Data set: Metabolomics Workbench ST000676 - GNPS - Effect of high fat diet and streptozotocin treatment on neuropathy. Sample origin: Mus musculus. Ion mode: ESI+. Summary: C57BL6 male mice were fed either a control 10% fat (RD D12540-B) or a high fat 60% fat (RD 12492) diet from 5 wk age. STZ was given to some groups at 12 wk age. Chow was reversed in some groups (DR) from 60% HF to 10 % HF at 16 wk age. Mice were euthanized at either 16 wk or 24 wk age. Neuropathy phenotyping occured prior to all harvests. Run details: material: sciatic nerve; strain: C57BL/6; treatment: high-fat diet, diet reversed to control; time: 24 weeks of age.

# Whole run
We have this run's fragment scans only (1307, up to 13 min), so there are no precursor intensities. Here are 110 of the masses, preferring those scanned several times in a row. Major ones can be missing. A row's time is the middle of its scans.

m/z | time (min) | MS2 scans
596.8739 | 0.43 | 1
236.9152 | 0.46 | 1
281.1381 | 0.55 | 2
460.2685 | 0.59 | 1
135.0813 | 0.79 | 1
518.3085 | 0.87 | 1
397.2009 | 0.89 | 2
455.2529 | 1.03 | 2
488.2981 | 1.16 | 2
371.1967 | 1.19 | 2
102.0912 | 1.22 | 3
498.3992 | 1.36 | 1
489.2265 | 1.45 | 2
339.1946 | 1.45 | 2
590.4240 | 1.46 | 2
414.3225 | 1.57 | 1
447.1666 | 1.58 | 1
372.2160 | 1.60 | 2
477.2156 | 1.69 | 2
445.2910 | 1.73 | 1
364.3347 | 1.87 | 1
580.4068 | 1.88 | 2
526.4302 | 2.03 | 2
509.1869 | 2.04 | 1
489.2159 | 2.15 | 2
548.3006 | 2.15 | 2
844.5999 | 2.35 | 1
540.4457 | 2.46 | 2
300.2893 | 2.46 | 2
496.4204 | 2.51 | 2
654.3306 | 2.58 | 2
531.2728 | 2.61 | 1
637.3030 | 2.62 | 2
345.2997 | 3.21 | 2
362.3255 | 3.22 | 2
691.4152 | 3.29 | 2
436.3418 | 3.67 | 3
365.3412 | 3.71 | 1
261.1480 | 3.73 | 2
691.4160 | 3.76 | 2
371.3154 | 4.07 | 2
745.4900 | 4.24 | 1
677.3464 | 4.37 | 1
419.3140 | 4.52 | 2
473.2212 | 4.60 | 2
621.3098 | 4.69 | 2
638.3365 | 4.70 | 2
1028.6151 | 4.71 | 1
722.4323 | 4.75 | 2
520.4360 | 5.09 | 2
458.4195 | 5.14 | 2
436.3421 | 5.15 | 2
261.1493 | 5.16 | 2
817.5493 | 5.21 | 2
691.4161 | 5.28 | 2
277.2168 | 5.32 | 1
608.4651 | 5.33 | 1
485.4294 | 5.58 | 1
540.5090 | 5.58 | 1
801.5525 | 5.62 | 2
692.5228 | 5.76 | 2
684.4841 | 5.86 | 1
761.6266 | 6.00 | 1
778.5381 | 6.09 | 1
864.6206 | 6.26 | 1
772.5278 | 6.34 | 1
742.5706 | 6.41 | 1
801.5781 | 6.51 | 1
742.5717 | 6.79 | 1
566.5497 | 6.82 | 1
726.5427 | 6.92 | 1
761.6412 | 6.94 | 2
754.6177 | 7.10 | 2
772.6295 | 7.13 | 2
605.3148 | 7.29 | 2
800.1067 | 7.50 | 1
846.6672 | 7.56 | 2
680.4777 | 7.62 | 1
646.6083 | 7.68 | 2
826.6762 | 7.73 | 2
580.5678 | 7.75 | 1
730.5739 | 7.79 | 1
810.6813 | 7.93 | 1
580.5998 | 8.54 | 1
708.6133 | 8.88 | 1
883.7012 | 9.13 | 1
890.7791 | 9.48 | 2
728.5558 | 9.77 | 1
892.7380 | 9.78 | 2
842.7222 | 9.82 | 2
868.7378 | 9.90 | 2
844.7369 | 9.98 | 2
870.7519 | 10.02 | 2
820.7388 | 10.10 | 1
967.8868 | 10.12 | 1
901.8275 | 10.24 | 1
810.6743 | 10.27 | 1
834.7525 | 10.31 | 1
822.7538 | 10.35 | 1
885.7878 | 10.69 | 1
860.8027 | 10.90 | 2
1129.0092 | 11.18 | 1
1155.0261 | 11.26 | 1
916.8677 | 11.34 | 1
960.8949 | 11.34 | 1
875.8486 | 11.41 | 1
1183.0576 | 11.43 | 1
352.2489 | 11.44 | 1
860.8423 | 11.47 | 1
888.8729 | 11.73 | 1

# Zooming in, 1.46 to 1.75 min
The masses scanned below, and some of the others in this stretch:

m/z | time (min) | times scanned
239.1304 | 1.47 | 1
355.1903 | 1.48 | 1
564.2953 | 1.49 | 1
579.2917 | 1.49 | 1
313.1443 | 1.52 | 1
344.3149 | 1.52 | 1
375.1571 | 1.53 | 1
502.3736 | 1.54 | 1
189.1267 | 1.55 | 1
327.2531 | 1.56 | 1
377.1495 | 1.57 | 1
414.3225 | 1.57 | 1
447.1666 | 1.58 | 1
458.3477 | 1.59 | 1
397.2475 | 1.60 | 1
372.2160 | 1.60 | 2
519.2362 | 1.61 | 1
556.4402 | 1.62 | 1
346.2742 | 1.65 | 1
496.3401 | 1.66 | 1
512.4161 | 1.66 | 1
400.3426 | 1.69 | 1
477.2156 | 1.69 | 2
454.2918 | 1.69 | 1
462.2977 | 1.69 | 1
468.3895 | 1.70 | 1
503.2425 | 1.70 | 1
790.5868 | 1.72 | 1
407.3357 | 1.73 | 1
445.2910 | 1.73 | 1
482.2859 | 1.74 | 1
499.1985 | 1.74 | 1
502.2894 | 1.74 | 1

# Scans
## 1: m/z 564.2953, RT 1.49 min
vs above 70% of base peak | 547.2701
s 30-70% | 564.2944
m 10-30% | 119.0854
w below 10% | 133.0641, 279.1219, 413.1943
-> Ion formula probably C33H42NO7+. (p = 0.57).
Assigned peaks:
  119.0854 C9H11+
  133.0641 C9H9O+
  279.1219 C15H19O5+
  413.1943 C24H29O6+
  547.2701 C33H39O7+ (NH3 lost)
  564.2944 precursor

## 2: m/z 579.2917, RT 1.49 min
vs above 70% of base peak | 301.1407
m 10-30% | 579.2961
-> Composition C32H44NaO8+; not identified further. (p = 0.98).
Assigned peaks:
  301.1407 C16H22NaO4+
  579.2961 precursor

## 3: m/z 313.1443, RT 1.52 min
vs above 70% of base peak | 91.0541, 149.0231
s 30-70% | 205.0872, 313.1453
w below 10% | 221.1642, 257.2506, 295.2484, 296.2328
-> Likely Benzyl butyl phthalate, CCCCOC(=O)c1ccccc1C(=O)OCc1ccccc1 or a close isomer (C19H20O4, [M+H]+). A better scan would help confirm this. (p = 0.83).
Assigned peaks:
  91.0541 C7H7+
  149.0231 C8H5O3+
  313.1453 precursor

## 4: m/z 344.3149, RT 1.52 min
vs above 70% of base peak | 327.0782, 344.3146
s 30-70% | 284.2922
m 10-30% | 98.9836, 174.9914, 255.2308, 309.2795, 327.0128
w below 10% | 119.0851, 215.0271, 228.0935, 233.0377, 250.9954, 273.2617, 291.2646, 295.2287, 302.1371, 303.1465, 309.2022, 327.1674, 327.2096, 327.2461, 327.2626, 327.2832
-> Composition C20H42NO3+; not identified further.

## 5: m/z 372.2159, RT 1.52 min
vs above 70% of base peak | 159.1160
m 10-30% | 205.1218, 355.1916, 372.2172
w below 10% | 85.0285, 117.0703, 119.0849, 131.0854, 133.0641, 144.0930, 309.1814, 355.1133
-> Ion C22H30NO4+, likely [M+NH4]+ of C22H26O4; structure open. (p = 0.93).
Assigned peaks:
  133.0641 C9H9O+
  159.1160 C12H15+
  205.1218 C13H17O2+
  355.1916 C22H27O4+ (NH3 lost)
  372.2172 precursor

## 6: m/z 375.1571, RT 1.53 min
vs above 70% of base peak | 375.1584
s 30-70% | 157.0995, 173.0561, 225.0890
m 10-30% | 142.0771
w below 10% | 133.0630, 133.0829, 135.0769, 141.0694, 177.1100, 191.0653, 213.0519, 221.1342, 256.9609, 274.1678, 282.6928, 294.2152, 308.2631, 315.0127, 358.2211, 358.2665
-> Ion C22H24NaO4+, likely [M+Na]+ of C22H24O4; structure open. (p = 0.77).
Assigned peaks:
  141.0694 C11H9+
  142.0771 C11H10+•
  173.0561 C9H10NaO2+
  225.0890 C13H14NaO2+
  375.1584 precursor

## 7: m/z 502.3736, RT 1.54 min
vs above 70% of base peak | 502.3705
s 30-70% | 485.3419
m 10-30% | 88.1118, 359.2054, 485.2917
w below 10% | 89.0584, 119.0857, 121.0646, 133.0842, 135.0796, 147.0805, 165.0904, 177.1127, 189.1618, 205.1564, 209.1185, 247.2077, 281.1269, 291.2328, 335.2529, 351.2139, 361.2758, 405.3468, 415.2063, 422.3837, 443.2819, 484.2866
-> Ion formula probably C27H52NO7+. A better scan would help confirm this.

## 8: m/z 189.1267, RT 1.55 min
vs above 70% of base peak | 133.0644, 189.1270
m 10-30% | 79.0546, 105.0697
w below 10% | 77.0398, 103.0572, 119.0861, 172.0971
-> Composition C13H17O+; not identified further. (p = 0.99).
Structure candidates for C13H16O [M+H]+, most likely first:
  0.12 1-(4-ethylphenyl)-3-methylbut-2-en-1-one, CCc1ccc(C(=O)C=C(C)C)cc1
  0.88 other
Assigned peaks:
  79.0546 C6H7+
  105.0697 C8H9+ (C5H8O lost)
  133.0644 C9H9O+ (C4H8 lost)
  189.1270 precursor

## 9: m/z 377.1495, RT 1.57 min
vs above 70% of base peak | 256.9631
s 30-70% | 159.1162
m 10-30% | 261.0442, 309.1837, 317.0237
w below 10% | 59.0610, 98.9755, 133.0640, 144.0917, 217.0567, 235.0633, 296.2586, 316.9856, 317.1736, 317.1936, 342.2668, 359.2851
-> Ion formula probably C22H26KO3+. Another ion of the same compound would help confirm this.

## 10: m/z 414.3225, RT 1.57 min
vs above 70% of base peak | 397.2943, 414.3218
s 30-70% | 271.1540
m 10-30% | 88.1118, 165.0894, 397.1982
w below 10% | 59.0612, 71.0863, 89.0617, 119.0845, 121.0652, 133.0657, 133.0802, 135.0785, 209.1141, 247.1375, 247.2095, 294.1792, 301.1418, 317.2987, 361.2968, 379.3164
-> Ion C23H44NO5+, likely [M+NH4]+ of C23H40O5; structure open. A better scan would help confirm this. (p = 0.78).
Structure candidates for C23H40O5 [M+NH4]+, most likely first:
  0.30 CCCCCCC(C)(C)c1ccc(OCCOCCOCCOCCO)cc1
  0.07 nonoxynol 4, CCCCCCCCCc1ccc(OCCOCCOCCOCCO)cc1
  0.63 other
Assigned peaks:
  71.0863 C5H11+
  119.0845 C9H11+
  121.0652 C8H9O+
  271.1540 C14H23O5+
  397.2943 C23H41O5+ (NH3 lost)
  414.3218 precursor

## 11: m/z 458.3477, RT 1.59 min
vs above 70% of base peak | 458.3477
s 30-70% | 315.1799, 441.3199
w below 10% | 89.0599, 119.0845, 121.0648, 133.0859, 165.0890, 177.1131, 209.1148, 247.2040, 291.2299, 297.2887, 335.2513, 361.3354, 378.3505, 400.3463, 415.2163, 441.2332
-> Ion C25H48NO6+, likely [M+NH4]+ of C25H44O6; structure open. (p = 0.96). Likely class: Benzene and substituted derivatives.
Structure candidates for C25H44O6 [M+NH4]+, most likely first:
  0.50 CCCCCCC(C)(C)c1ccc(OCCOCCOCCOCCOCCO)cc1
  0.06 CCCCCCCCCc1ccc(OCCOCCOCCOCCOCCO)cc1
  0.04 CCC(C)CCC(CC)c1ccc(OCCOCCOCCOCCOCCO)cc1
  0.04 CCCCCC(C)(CC)c1ccc(OCCOCCOCCOCCOCCO)cc1
  0.36 other
Assigned peaks:
  119.0845 C9H11+
  121.0648 C8H9O+
  247.2040 C17H27O+
  315.1799 C16H27O6+
  361.3354 C24H43NO+•
  441.3199 C25H45O6+ (NH3 lost)
  458.3477 precursor

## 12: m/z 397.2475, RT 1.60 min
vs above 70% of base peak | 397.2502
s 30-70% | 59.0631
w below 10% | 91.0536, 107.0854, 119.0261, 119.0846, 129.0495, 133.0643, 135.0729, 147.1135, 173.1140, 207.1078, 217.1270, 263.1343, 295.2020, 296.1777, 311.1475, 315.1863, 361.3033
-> Small ions: 119.0846 C9H11+, 107.0854 C8H11+. Formula: undetermined. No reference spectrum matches.

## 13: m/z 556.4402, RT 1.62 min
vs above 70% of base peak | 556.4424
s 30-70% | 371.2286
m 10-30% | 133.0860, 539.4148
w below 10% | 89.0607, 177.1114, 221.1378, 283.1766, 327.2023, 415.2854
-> Likely Octaethylene glycol monododecyl ether, CCCCCCCCCCCCOCCOCCOCCOCCOCCOCCOCCOCCO or a close isomer (C28H58O9, [M+NH4]+). (p = 0.71).
Assigned peaks:
  133.0860 C6H13O3+
  177.1114 C8H17O4+
  221.1378 C10H21O5+
  327.2023 C14H31O8+
  371.2286 C16H35O9+
  539.4148 C28H59O9+ (NH3 lost)
  556.4424 precursor

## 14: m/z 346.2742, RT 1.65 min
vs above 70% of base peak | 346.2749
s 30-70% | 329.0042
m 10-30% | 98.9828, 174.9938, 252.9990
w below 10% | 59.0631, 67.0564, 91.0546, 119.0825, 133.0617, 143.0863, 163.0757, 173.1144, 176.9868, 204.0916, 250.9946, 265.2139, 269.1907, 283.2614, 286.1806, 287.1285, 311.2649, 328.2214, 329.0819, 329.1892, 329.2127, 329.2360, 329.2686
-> Ion formula probably C22H36NO2+. A better scan would help confirm this.

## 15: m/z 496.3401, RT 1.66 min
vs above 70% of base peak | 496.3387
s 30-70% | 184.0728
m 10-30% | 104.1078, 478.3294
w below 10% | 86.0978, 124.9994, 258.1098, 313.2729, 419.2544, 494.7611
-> lysophosphatidylcholine; LPC 16:0; C24H50NO7P; [M+H]+.
Assigned peaks:
  104.1078 C5H14NO+
  124.9994 C2H6O4P+
  184.0728 C5H15NO4P+
  313.2729 C19H37O3+
  478.3294 C24H49NO6P+ (H2O lost)
  496.3387 precursor

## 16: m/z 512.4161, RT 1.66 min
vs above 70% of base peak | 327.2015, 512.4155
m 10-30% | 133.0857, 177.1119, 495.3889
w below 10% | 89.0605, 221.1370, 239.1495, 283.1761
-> Ion C26H58NO8+, likely [M+NH4]+ of C26H54O8; structure open. (p = 0.97). Likely class: Organooxygen compounds.
Structure candidates for C26H54O8 [M+NH4]+, most likely first:
  0.18 Dodecylheptaglycol, CCCCCCCCCCCCOCCOCCOCCOCCOCCOCCOCCO
  0.07 CCCCCCCCCCC(C)OCCOCCOCCOCCOCCOCCOCCO (in silico)
  0.06 CCCCCCCC(CCCC)OCCOCCOCCOCCOCCOCCOCCO
  0.69 other
Assigned peaks:
  89.0605 C4H9O2+
  133.0857 C6H13O3+
  177.1119 C8H17O4+
  283.1761 C12H27O7+
  327.2015 C14H31O8+
  495.3889 C26H55O8+ (NH3 lost)
  512.4155 precursor

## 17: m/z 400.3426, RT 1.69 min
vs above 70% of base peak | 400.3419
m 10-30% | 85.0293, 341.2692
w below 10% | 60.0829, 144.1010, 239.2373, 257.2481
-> Composition C23H46NO4+; not identified further. (p = 1.00).
Assigned peaks:
  85.0293 C4H5O2+
  144.1010 C7H14NO2+
  239.2373 C16H31O+
  257.2481 C16H33O2+
  341.2692 C20H37O4+ (C3H9N lost)
  400.3419 precursor

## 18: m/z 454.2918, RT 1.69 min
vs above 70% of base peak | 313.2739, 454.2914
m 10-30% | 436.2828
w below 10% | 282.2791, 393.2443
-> Level 3: LPE 16:0 | C21H44NO7P | [M+H]+.
Assigned peaks:
  282.2791 C18H36NO+
  313.2739 C19H37O3+
  436.2828 C21H43NO6P+ (H2O lost)
  454.2914 precursor

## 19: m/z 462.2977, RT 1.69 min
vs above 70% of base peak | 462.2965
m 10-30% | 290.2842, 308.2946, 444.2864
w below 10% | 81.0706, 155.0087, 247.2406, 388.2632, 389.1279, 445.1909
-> Precursor loses H2O to 444.2864. Formula candidates: C23H45NO6P+, score 0.80; C25H40N3O5+, score 0.08. The first would be C23H44NO6P as [M+H]+. If C23H45NO6P+: assigned ions: 444.2864 C23H43NO5P+, 388.2632 C20H39NO4P+, 308.2946 C20H38NO+, 290.2842 C20H36N+, 247.2406 C18H31+. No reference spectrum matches.

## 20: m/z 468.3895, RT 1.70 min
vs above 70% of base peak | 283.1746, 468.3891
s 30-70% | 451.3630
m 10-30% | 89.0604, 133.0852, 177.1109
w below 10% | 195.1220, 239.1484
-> Ion C24H54NO7+, likely [M+NH4]+ of C24H50O7; structure open. (p = 0.98). Likely class: Organooxygen compounds.
Structure candidates for C24H50O7 [M+NH4]+, most likely first:
  0.45 Hexaethylene glycol monododecyl ether, CCCCCCCCCCCCOCCOCCOCCOCCOCCOCCO
  0.04 CCCCCCCCCCC(C)OCCOCCOCCOCCOCCOCCO (in silico)
  0.03 CCCCCCCC(CCCC)OCCOCCOCCOCCOCCOCCO
  0.48 other
Assigned peaks:
  283.1746 C12H27O7+
  451.3630 C24H51O7+ (NH3 lost)
  468.3891 precursor

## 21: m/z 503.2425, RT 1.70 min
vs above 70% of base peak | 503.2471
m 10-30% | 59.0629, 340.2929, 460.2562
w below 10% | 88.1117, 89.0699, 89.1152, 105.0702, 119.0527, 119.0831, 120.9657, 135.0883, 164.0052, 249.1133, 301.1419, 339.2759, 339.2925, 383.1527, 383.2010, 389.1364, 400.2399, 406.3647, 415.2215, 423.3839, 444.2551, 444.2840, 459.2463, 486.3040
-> Small ions: 105.0702 C8H9+, 88.1117 C5H14N+. Formula: undetermined. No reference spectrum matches.

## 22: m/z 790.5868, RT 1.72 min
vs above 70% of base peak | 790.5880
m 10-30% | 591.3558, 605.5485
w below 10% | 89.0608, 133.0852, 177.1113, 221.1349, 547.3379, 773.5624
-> [M+NH4]+ of C39H80O14; a weak lead is CCCCCCCCCCCCCOCCOCCOCCOCCOCCOCCOCCOCCOCCOCCOCCOCCOCCO or something close to it. (p = 0.55).
Assigned peaks:
  133.0852 C6H13O3+
  177.1113 C8H17O4+
  591.3558 C26H55O14+
  773.5624 C39H81O14+ (NH3 lost)
  790.5880 precursor

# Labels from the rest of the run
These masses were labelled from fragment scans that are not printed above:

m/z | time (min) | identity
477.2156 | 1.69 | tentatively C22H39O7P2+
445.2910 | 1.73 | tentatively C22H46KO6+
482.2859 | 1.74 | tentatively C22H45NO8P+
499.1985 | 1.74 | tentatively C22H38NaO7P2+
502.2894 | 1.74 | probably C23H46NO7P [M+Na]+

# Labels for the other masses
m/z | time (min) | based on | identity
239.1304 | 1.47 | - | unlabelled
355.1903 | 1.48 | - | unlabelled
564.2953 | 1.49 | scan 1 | tentatively C33H42NO7+
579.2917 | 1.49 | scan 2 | C32H44NaO8+
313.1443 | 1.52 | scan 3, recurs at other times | likely Benzyl butyl phthalate or an isomer, C19H20O4 [M+H]+, usually a lab contaminant (perhaps background, or a peak's tail)
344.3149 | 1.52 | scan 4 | probably C20H42NO3+
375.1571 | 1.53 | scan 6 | probably C22H24O4 [M+Na]+
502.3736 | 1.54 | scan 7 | tentatively C27H52NO7+, in a PEG-type series, so probably a contaminant
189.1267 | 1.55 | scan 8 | C13H17O+
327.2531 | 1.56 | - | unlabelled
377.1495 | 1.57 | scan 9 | tentatively C22H26KO3+
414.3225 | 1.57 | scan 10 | probably C23H40O5 [M+NH4]+, in a PEG-type series, so probably a contaminant
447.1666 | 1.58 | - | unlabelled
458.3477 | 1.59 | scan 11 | probably C25H44O6 [M+NH4]+, in a PEG-type series, so probably a contaminant
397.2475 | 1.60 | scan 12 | unlabelled
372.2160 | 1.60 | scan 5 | probably C22H26O4 [M+NH4]+
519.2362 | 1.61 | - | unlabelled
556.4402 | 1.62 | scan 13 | likely Octaethylene glycol monododecyl ether or an isomer, C28H58O9 [M+NH4]+, usually a lab contaminant
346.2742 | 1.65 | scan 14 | tentatively C22H36NO2+
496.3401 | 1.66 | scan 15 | LPC 16:0, C24H50NO7P [M+H]+
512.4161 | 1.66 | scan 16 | probably C26H54O8 [M+NH4]+
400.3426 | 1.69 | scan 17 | C23H46NO4+
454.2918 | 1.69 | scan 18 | LPE 16:0, C21H44NO7P [M+H]+
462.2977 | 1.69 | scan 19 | unlabelled
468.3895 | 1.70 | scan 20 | probably C24H50O7 [M+NH4]+
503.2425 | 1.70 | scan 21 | unlabelled
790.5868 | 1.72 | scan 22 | tentatively CCCCCCCCCCCCCOCCOCCOCCOCCOCCOCCOCCOCCOCCOCCOCCOCCOCCO or an isomer, C39H80O14 [M+NH4]+, usually a lab contaminant
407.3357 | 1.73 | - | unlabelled